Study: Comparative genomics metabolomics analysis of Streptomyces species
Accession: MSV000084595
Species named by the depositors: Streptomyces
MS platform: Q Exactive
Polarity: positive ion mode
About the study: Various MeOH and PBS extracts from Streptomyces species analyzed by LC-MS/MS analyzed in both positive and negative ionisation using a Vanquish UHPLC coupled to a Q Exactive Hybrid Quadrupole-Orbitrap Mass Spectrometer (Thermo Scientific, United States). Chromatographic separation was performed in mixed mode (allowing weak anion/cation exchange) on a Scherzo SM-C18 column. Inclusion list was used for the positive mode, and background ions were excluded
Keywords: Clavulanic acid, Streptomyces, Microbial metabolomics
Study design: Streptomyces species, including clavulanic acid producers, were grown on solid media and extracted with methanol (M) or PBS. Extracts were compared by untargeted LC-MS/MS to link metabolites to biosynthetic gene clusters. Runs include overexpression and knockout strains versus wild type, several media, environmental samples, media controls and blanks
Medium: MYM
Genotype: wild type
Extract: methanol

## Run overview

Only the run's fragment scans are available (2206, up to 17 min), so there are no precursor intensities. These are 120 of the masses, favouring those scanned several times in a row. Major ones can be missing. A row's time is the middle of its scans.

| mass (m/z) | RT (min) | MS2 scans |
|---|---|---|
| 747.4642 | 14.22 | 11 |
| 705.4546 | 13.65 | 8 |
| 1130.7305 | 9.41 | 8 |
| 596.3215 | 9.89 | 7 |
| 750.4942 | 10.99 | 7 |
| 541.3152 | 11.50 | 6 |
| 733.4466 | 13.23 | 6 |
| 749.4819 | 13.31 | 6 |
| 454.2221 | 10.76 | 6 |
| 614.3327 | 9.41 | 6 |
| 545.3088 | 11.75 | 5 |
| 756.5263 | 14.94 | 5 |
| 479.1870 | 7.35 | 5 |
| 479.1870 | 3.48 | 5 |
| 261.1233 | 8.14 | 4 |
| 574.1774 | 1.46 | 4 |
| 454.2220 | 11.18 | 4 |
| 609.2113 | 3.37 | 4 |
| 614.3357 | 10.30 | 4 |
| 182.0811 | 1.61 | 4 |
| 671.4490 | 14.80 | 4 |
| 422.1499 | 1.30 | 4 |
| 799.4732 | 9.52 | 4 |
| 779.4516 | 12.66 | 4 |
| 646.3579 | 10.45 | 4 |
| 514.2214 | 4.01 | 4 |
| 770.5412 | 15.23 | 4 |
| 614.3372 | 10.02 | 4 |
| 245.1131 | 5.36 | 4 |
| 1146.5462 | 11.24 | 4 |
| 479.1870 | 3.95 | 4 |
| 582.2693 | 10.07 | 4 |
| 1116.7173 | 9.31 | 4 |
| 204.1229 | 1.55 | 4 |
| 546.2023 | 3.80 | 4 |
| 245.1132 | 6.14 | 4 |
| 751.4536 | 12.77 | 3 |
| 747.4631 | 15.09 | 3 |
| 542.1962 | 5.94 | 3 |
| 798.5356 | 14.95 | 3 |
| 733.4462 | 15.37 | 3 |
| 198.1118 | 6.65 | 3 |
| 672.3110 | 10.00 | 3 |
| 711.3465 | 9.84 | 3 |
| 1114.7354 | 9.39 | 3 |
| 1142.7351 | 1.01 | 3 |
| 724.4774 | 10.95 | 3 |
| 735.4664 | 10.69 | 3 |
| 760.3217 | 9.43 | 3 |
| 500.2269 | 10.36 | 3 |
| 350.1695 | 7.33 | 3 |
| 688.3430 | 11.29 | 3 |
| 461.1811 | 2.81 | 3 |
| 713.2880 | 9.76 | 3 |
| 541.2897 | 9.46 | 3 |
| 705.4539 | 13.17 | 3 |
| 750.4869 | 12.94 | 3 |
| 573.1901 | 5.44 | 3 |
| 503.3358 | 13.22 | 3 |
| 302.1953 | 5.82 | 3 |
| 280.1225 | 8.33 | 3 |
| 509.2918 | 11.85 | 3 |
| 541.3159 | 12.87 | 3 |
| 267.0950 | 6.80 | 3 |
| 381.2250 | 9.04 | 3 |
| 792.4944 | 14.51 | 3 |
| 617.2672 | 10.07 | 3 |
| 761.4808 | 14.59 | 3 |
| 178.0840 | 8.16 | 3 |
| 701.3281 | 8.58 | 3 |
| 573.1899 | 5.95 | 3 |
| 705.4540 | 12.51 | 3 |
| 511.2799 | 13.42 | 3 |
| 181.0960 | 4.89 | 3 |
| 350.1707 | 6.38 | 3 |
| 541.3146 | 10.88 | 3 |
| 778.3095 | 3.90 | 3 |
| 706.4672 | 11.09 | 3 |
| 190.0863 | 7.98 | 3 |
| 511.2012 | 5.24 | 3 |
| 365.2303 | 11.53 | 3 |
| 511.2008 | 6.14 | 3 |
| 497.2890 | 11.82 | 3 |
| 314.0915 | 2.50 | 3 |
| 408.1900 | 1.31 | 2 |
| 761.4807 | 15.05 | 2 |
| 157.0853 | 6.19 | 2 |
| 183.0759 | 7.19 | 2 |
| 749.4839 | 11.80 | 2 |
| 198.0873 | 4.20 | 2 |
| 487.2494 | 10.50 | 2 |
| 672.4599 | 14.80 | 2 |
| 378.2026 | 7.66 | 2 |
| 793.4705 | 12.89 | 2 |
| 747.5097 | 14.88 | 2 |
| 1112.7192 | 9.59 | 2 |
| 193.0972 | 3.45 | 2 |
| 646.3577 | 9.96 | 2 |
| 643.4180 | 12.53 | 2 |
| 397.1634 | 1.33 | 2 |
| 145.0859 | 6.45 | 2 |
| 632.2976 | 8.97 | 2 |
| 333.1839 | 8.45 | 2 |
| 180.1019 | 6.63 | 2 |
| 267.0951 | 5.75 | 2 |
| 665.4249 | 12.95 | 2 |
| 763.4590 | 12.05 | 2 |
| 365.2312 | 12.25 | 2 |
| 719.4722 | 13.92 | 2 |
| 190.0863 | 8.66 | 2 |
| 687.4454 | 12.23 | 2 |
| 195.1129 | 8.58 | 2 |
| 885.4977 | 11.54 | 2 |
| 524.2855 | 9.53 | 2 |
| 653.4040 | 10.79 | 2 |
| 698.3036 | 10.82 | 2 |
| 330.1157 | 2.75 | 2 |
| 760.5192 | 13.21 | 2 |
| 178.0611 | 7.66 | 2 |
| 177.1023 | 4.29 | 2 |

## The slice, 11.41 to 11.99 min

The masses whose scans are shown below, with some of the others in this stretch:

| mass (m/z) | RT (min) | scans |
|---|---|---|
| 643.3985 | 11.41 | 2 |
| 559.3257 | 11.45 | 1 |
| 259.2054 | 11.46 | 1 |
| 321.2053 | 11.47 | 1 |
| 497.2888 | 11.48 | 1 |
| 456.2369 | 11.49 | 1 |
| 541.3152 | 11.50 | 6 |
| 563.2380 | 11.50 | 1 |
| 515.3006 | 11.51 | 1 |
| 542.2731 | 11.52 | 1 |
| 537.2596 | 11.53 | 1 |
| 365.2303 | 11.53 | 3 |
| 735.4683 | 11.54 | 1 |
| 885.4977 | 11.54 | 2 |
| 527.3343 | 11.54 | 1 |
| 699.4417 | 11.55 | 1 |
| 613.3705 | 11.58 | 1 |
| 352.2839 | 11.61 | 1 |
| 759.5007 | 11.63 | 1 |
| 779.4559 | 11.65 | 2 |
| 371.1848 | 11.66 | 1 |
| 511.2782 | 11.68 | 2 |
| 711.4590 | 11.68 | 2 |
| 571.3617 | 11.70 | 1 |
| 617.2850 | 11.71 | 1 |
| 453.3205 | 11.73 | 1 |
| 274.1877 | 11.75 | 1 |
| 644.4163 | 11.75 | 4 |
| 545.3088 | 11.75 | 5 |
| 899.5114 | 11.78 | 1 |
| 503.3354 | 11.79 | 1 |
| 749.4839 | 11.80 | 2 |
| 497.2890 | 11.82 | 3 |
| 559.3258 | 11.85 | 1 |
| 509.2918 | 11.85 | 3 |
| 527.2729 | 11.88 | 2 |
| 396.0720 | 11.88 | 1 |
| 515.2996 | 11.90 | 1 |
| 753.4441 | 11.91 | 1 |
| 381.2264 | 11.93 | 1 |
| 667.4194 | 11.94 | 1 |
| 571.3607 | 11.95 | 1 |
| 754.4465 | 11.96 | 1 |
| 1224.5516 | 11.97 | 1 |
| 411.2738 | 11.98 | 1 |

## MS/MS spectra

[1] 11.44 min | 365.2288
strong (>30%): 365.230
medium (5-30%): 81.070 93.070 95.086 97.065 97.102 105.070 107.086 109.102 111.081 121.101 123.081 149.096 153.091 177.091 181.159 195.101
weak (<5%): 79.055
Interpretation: Fragments with one fitting formula: 149.096 C10H13O+, 123.081 C8H11O+, 121.101 C9H13+, 111.081 C7H11O+, 109.102 C8H13+, 107.086 C8H11+, 105.070 C8H9+, 97.102 C7H13+, 97.065 C6H9O+, 95.086 C7H11+, 93.070 C7H9+, 81.070 C6H9+, 79.055 C6H7+. Tentative formulas, best first: C16H33N2O7+, score 0.21. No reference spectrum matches.

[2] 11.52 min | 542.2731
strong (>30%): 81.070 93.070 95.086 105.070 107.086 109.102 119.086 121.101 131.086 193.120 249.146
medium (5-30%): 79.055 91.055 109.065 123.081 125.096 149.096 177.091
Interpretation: Fragments with one fitting formula: 149.096 C10H13O+, 131.086 C10H11+, 125.096 C8H13O+, 123.081 C8H11O+, 121.101 C9H13+, 119.086 C9H11+, 109.102 C8H13+, 109.065 C7H9O+, 107.086 C8H11+, 105.070 C8H9+, 95.086 C7H11+, 93.070 C7H9+, 91.055 C7H7+, 81.070 C6H9+, 79.055 C6H7+. Often a marker: 91.055 (benzyl or tropylium); isomers are possible. Tentative formulas, best first: C28H41NNaO8+, score 0.13. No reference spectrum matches.

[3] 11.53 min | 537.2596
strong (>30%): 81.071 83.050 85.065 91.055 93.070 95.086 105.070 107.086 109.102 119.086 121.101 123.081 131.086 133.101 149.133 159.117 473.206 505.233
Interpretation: Mass differences fit CH4O to 505.233. Fragments with one fitting formula: 159.117 C12H15+, 149.133 C11H17+, 133.101 C10H13+, 131.086 C10H11+, 123.081 C8H11O+, 121.101 C9H13+, 119.086 C9H11+, 109.102 C8H13+, 107.086 C8H11+, 105.070 C8H9+, 95.086 C7H11+, 93.070 C7H9+, 91.055 C7H7+, 85.065 C5H9O+, 81.071 C6H9+. Often a marker: 91.055 (benzyl or tropylium); isomers are possible. Tentative formulas, best first: C30H37N2O7+, score 0.39. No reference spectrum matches.

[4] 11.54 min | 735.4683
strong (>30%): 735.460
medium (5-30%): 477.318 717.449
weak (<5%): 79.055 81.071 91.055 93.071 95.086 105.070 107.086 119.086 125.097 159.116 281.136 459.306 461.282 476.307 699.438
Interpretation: Fragments with one fitting formula: 159.116 C12H15+, 125.097 C8H13O+, 119.086 C9H11+, 107.086 C8H11+, 105.070 C8H9+, 95.086 C7H11+, 81.071 C6H9+. No formula scored well. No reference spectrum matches.

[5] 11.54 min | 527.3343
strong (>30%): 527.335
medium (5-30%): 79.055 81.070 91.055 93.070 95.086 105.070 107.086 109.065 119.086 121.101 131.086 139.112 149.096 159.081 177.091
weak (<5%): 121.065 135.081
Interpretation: Ion formula probably C30H48NaO6+.
Assigned peaks:
  79.055 = C6H7+
  81.070 = C6H9+
  91.055 = C7H7+
  93.070 = C7H9+
  95.086 = C7H11+
  105.070 = C8H9+
  107.086 = C8H11+
  109.065 = C7H9O+
  119.086 = C9H11+
  121.065 = C8H9O+
  121.101 = C9H13+
  131.086 = C10H11+
  135.081 = C9H11O+
  139.112 = C9H15O+
  149.096 = C10H13O+
  159.081 = C11H11O+
  177.091 = C11H13O2+
  527.335 = C30H48NaO6+ (precursor)

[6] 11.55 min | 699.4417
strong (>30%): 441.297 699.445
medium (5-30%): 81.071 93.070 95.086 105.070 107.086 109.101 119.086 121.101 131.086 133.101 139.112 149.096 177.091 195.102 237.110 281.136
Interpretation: Fragments with one fitting formula: 149.096 C10H13O+, 139.112 C9H15O+, 133.101 C10H13+, 131.086 C10H11+, 121.101 C9H13+, 119.086 C9H11+, 109.101 C8H13+, 107.086 C8H11+, 105.070 C8H9+, 95.086 C7H11+, 93.070 C7H9+. Tentative formulas, best first: C39H64NaO9+, score 0.10. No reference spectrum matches.

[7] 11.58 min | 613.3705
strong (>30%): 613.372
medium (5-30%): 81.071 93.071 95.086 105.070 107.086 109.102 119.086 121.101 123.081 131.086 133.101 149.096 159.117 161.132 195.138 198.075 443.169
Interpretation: Ion formula probably C36H53O8+.
Assigned peaks:
  81.071 = C6H9+
  93.071 = C7H9+
  95.086 = C7H11+
  105.070 = C8H9+
  107.086 = C8H11+
  109.102 = C8H13+
  119.086 = C9H11+
  121.101 = C9H13+
  123.081 = C8H11O+
  131.086 = C10H11+
  133.101 = C10H13+
  149.096 = C10H13O+
  159.117 = C12H15+
  161.132 = C12H17+
  195.138 = C12H19O2+
  613.372 = C36H53O8+ (precursor)

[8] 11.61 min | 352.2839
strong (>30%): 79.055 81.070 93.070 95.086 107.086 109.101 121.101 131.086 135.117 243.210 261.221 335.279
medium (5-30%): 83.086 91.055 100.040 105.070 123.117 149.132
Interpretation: Composition C21H38NO3+; not identified further.
Assigned peaks:
  79.055 = C6H7+
  81.070 = C6H9+
  83.086 = C6H11+
  91.055 = C7H7+
  93.070 = C7H9+
  95.086 = C7H11+
  100.040 = C4H6NO2+
  105.070 = C8H9+
  107.086 = C8H11+
  109.101 = C8H13+
  121.101 = C9H13+
  123.117 = C9H15+
  131.086 = C10H11+
  135.117 = C10H15+
  149.132 = C11H17+
  243.210 = C18H27+
  261.221 = C18H29O+ (C3H9NO2 lost)

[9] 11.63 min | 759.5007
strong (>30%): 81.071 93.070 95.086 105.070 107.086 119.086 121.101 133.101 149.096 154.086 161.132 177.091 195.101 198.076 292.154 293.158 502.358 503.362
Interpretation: Fragments with one fitting formula: 161.132 C12H17+, 154.086 C8H12NO2+, 149.096 C10H13O+, 133.101 C10H13+, 121.101 C9H13+, 119.086 C9H11+, 107.086 C8H11+, 105.070 C8H9+, 95.086 C7H11+, 93.070 C7H9+, 81.071 C6H9+. No formula scored well. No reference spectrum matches.

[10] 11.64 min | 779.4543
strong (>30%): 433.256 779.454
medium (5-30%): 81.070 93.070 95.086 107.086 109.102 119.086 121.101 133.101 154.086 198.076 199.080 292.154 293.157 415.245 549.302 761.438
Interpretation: Fragments with one fitting formula: 154.086 C8H12NO2+, 133.101 C10H13+, 121.101 C9H13+, 119.086 C9H11+, 109.102 C8H13+, 107.086 C8H11+, 95.086 C7H11+, 93.070 C7H9+, 81.070 C6H9+. No formula scored well. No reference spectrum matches.

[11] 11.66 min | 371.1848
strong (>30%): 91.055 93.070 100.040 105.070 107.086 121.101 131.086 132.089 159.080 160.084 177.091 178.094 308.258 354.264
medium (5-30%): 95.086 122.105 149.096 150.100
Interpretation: Fragments with one fitting formula: 149.096 C10H13O+, 131.086 C10H11+, 121.101 C9H13+, 107.086 C8H11+, 105.070 C8H9+, 100.040 C4H6NO2+, 95.086 C7H11+, 93.070 C7H9+, 91.055 C7H7+. Often a marker: 91.055 (benzyl or tropylium); isomers are possible. No formula scored well. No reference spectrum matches.

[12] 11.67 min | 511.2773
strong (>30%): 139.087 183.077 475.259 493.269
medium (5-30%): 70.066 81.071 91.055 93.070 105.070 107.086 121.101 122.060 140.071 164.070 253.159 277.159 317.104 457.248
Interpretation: C29H39N2O6+; most likely C29H38N2O6 as [M+H]+. No structure assigned.
Assigned peaks:
  70.066 = C4H8N+
  81.071 = C6H9+
  91.055 = C7H7+
  93.070 = C7H9+
  105.070 = C8H9+
  107.086 = C8H11+
  121.101 = C9H13+
  122.060 = C7H8NO+
  139.087 = C7H11N2O+
  140.071 = C7H10NO2+
  164.070 = C9H10NO2+
  183.077 = C8H11N2O3+
  253.159 = C18H21O+
  277.159 = C20H21O+
  457.248 = C29H33N2O3+ (3 H2O lost)
  475.259 = C29H35N2O4+ (2 H2O lost)
  493.269 = C29H37N2O5+ (H2O lost)

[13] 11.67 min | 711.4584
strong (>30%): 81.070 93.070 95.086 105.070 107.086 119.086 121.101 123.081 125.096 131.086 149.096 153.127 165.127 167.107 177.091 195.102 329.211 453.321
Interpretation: Fragments with one fitting formula: 165.127 C11H17O+, 153.127 C10H17O+, 149.096 C10H13O+, 131.086 C10H11+, 125.096 C8H13O+, 123.081 C8H11O+, 121.101 C9H13+, 119.086 C9H11+, 107.086 C8H11+, 105.070 C8H9+, 95.086 C7H11+, 93.070 C7H9+, 81.070 C6H9+. Tentative formulas, best first: C39H68O9P+, score 0.47; C41H63N2O8+, score 0.10. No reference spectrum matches.

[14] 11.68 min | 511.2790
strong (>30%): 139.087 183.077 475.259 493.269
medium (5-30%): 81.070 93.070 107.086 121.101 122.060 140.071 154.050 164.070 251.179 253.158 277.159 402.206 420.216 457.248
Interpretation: C29H39N2O6+; most likely C29H38N2O6 as [M+H]+. No structure assigned.
Assigned peaks:
  81.070 = C6H9+
  93.070 = C7H9+
  107.086 = C8H11+
  121.101 = C9H13+
  122.060 = C7H8NO+
  139.087 = C7H11N2O+
  140.071 = C7H10NO2+
  154.050 = C7H8NO3+
  164.070 = C9H10NO2+
  183.077 = C8H11N2O3+
  251.179 = C19H23+
  253.158 = C18H21O+
  277.159 = C20H21O+
  402.206 = C26H28NO3+
  420.216 = C26H30NO4+ (C3H9NO2 lost)
  457.248 = C29H33N2O3+ (3 H2O lost)
  475.259 = C29H35N2O4+ (2 H2O lost)
  493.269 = C29H37N2O5+ (H2O lost)

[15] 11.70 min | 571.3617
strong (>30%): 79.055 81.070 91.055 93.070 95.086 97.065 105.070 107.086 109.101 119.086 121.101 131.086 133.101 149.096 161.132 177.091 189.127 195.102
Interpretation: Ion formula probably C34H51O7+.
Assigned peaks:
  79.055 = C6H7+
  81.070 = C6H9+
  91.055 = C7H7+
  93.070 = C7H9+
  95.086 = C7H11+
  97.065 = C6H9O+
  105.070 = C8H9+
  107.086 = C8H11+
  109.101 = C8H13+
  119.086 = C9H11+
  121.101 = C9H13+
  131.086 = C10H11+
  133.101 = C10H13+
  149.096 = C10H13O+
  161.132 = C12H17+
  177.091 = C11H13O2+
  189.127 = C13H17O+
  195.102 = C11H15O3+

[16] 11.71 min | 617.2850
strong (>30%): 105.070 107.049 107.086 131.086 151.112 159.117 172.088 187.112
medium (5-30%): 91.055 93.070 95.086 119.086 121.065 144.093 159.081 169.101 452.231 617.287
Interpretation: Fragments with one fitting formula: 169.101 C13H13+, 159.117 C12H15+, 151.112 C10H15O+, 131.086 C10H11+, 121.065 C8H9O+, 119.086 C9H11+, 107.086 C8H11+, 107.049 C7H7O+, 105.070 C8H9+, 95.086 C7H11+, 93.070 C7H9+, 91.055 C7H7+. Often a marker: 91.055 (benzyl or tropylium); isomers are possible. Tentative formulas, best first: C35H41N2O8+, score 0.21. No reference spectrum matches.

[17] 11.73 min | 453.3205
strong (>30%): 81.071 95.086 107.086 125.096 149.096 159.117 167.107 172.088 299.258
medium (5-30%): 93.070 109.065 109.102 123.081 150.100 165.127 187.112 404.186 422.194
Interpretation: C26H45O6+; most likely C26H44O6 as [M+H]+. No structure assigned.
Assigned peaks:
  81.071 = C6H9+
  93.070 = C7H9+
  95.086 = C7H11+
  107.086 = C8H11+
  109.065 = C7H9O+
  109.102 = C8H13+
  123.081 = C8H11O+
  125.096 = C8H13O+
  149.096 = C10H13O+
  159.117 = C12H15+
  165.127 = C11H17O+
  167.107 = C10H15O2+
  172.088 = C12H12O+•
  187.112 = C13H15O+
  299.258 = C18H35O3+

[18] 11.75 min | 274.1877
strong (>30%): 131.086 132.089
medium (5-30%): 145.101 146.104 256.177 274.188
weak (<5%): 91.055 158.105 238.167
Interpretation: No formula scored well. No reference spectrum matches.

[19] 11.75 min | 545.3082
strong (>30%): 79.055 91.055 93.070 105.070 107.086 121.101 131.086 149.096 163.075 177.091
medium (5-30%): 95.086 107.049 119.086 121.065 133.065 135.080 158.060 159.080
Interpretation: Ion formula probably C31H45O8+.
Assigned peaks:
  79.055 = C6H7+
  91.055 = C7H7+
  93.070 = C7H9+
  95.086 = C7H11+
  105.070 = C8H9+
  107.049 = C7H7O+
  107.086 = C8H11+
  119.086 = C9H11+
  121.065 = C8H9O+
  121.101 = C9H13+
  131.086 = C10H11+
  133.065 = C9H9O+
  135.080 = C9H11O+
  149.096 = C10H13O+
  159.080 = C11H11O+
  163.075 = C10H11O2+
  177.091 = C11H13O2+

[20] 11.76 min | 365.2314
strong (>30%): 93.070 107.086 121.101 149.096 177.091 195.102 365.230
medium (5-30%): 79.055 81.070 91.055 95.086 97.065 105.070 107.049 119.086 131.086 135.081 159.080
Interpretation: Composition C21H33O5+; not identified further.
Assigned peaks:
  79.055 = C6H7+
  81.070 = C6H9+
  91.055 = C7H7+
  93.070 = C7H9+
  95.086 = C7H11+
  97.065 = C6H9O+
  105.070 = C8H9+
  107.049 = C7H7O+
  107.086 = C8H11+
  119.086 = C9H11+
  121.101 = C9H13+
  131.086 = C10H11+
  135.081 = C9H11O+
  149.096 = C10H13O+
  159.080 = C11H11O+
  177.091 = C11H13O2+
  195.102 = C11H15O3+
  365.230 = C21H33O5+ (precursor)

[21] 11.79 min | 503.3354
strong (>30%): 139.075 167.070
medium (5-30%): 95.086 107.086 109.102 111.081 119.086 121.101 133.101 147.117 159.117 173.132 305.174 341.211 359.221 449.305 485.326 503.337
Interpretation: Ion formula probably C30H47O6+. This ion alone may not settle the call.
Assigned peaks:
  95.086 = C7H11+
  107.086 = C8H11+
  109.102 = C8H13+
  111.081 = C7H11O+
  119.086 = C9H11+
  121.101 = C9H13+
  133.101 = C10H13+
  139.075 = C8H11O2+
  147.117 = C11H15+
  159.117 = C12H15+
  167.070 = C9H11O3+
  173.132 = C13H17+
  305.174 = C18H25O4+
  341.211 = C22H29O3+
  359.221 = C22H31O4+
  449.305 = C30H41O3+ (3 H2O lost)
  485.326 = C30H45O5+ (H2O lost)
  503.337 = C30H47O6+ (precursor)

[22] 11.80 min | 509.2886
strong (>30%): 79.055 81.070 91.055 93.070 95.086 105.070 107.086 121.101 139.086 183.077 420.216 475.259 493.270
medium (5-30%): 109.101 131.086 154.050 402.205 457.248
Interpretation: Fragments with one fitting formula: 154.050 C7H8NO3+, 139.086 C7H11N2O+, 131.086 C10H11+, 121.101 C9H13+, 109.101 C8H13+, 107.086 C8H11+, 105.070 C8H9+, 95.086 C7H11+, 93.070 C7H9+, 91.055 C7H7+, 81.070 C6H9+, 79.055 C6H7+. Often a marker: 91.055 (benzyl or tropylium); isomers are possible. No formula scored well. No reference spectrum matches.

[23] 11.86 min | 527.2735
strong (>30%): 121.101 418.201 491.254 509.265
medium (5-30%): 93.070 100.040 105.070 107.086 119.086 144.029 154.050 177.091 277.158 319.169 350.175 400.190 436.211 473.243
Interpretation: C29H39N2O7+; most likely C29H38N2O7 as [M+H]+. No structure assigned.
Assigned peaks:
  93.070 = C7H9+
  100.040 = C4H6NO2+
  105.070 = C8H9+
  107.086 = C8H11+
  119.086 = C9H11+
  121.101 = C9H13+
  144.029 = C5H6NO4+
  154.050 = C7H8NO3+
  177.091 = C11H13O2+
  277.158 = C20H21O+
  319.169 = C22H23O2+
  350.175 = C22H24NO3+
  400.190 = C26H26NO3+
  418.201 = C26H28NO4+
  436.211 = C26H30NO5+ (C3H9NO2 lost)
  473.243 = C29H33N2O4+ (3 H2O lost)
  491.254 = C29H35N2O5+ (2 H2O lost)
  509.265 = C29H37N2O6+ (H2O lost)
Candidates for C29H38N2O7 [M+H]+, with the chance of each:
  10-epi-hydroxymaltophilin, CCC1CC2CC3C4CC=CC(=O)NCCC(O)C5NC(=O)C(=C(O)C=CC4CC(=O)C3C2(O)C1C)C5=O (0.18)
  other (0.82)

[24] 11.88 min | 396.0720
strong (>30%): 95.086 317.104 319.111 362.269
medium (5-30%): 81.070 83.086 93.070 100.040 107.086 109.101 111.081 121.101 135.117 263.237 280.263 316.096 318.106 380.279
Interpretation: Fragments with one fitting formula: 135.117 C10H15+, 121.101 C9H13+, 111.081 C7H11O+, 109.101 C8H13+, 107.086 C8H11+, 100.040 C4H6NO2+, 95.086 C7H11+, 93.070 C7H9+, 83.086 C6H11+, 81.070 C6H9+. No formula scored well. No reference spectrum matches.

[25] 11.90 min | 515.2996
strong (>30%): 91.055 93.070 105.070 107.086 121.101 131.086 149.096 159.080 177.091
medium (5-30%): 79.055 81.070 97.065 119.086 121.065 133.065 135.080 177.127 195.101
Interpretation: Composition C30H43O7+; not identified further.
Assigned peaks:
  79.055 = C6H7+
  81.070 = C6H9+
  91.055 = C7H7+
  93.070 = C7H9+
  97.065 = C6H9O+
  105.070 = C8H9+
  107.086 = C8H11+
  119.086 = C9H11+
  121.065 = C8H9O+
  121.101 = C9H13+
  131.086 = C10H11+
  133.065 = C9H9O+
  135.080 = C9H11O+
  149.096 = C10H13O+
  159.080 = C11H11O+
  177.091 = C11H13O2+
  177.127 = C12H17O+
  195.101 = C11H15O3+

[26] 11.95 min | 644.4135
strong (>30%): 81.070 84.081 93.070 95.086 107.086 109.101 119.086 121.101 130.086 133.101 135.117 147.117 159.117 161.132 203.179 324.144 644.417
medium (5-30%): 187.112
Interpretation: Composition C37H58NO8+; not identified further.
Assigned peaks:
  81.070 = C6H9+
  84.081 = C5H10N+
  93.070 = C7H9+
  95.086 = C7H11+
  107.086 = C8H11+
  109.101 = C8H13+
  119.086 = C9H11+
  121.101 = C9H13+
  130.086 = C6H12NO2+
  133.101 = C10H13+
  135.117 = C10H15+
  147.117 = C11H15+
  159.117 = C12H15+
  161.132 = C12H17+
  187.112 = C13H15O+
  203.179 = C15H23+
  324.144 = C16H22NO6+
  644.417 = C37H58NO8+ (precursor)

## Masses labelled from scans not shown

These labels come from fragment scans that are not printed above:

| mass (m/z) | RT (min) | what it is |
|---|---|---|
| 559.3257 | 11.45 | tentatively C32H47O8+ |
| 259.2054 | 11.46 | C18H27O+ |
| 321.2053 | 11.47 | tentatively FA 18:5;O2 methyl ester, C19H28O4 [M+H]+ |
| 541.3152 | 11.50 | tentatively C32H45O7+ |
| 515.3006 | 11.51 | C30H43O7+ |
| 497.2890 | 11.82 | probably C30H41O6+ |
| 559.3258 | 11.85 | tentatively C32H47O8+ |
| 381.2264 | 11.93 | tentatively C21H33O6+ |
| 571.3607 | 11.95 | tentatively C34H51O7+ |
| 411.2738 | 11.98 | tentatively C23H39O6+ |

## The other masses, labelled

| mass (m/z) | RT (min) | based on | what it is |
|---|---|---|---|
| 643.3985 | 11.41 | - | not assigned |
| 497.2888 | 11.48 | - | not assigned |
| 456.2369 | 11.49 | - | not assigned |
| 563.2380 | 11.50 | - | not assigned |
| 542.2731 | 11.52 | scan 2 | not assigned |
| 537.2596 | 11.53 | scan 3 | not assigned |
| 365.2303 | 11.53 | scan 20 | C21H33O5+ |
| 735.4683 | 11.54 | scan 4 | not assigned |
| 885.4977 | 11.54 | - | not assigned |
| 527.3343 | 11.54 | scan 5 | tentatively C30H48NaO6+ |
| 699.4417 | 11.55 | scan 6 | not assigned |
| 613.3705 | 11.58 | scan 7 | tentatively C36H53O8+ |
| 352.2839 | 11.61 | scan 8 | C21H38NO3+ |
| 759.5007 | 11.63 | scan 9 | not assigned |
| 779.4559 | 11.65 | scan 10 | not assigned |
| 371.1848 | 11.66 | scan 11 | not assigned |
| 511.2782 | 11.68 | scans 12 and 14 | probably C29H38N2O6 [M+H]+ |
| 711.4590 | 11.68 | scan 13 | not assigned |
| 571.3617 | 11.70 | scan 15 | tentatively C34H51O7+ |
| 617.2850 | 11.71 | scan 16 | not assigned |
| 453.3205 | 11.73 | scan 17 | probably C26H44O6 [M+H]+ |
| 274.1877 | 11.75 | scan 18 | not assigned |
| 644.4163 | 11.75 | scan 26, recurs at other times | C37H58NO8+ (perhaps background, or a peak's tail) |
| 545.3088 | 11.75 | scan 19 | tentatively C31H45O8+ |
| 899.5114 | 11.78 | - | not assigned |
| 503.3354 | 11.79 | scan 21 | tentatively C30H47O6+ |
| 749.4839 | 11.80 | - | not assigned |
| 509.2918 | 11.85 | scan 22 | not assigned |
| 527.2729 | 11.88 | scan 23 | probably C29H38N2O7 [M+H]+ |
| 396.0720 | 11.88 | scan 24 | not assigned |
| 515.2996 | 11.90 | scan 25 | C30H43O7+ |
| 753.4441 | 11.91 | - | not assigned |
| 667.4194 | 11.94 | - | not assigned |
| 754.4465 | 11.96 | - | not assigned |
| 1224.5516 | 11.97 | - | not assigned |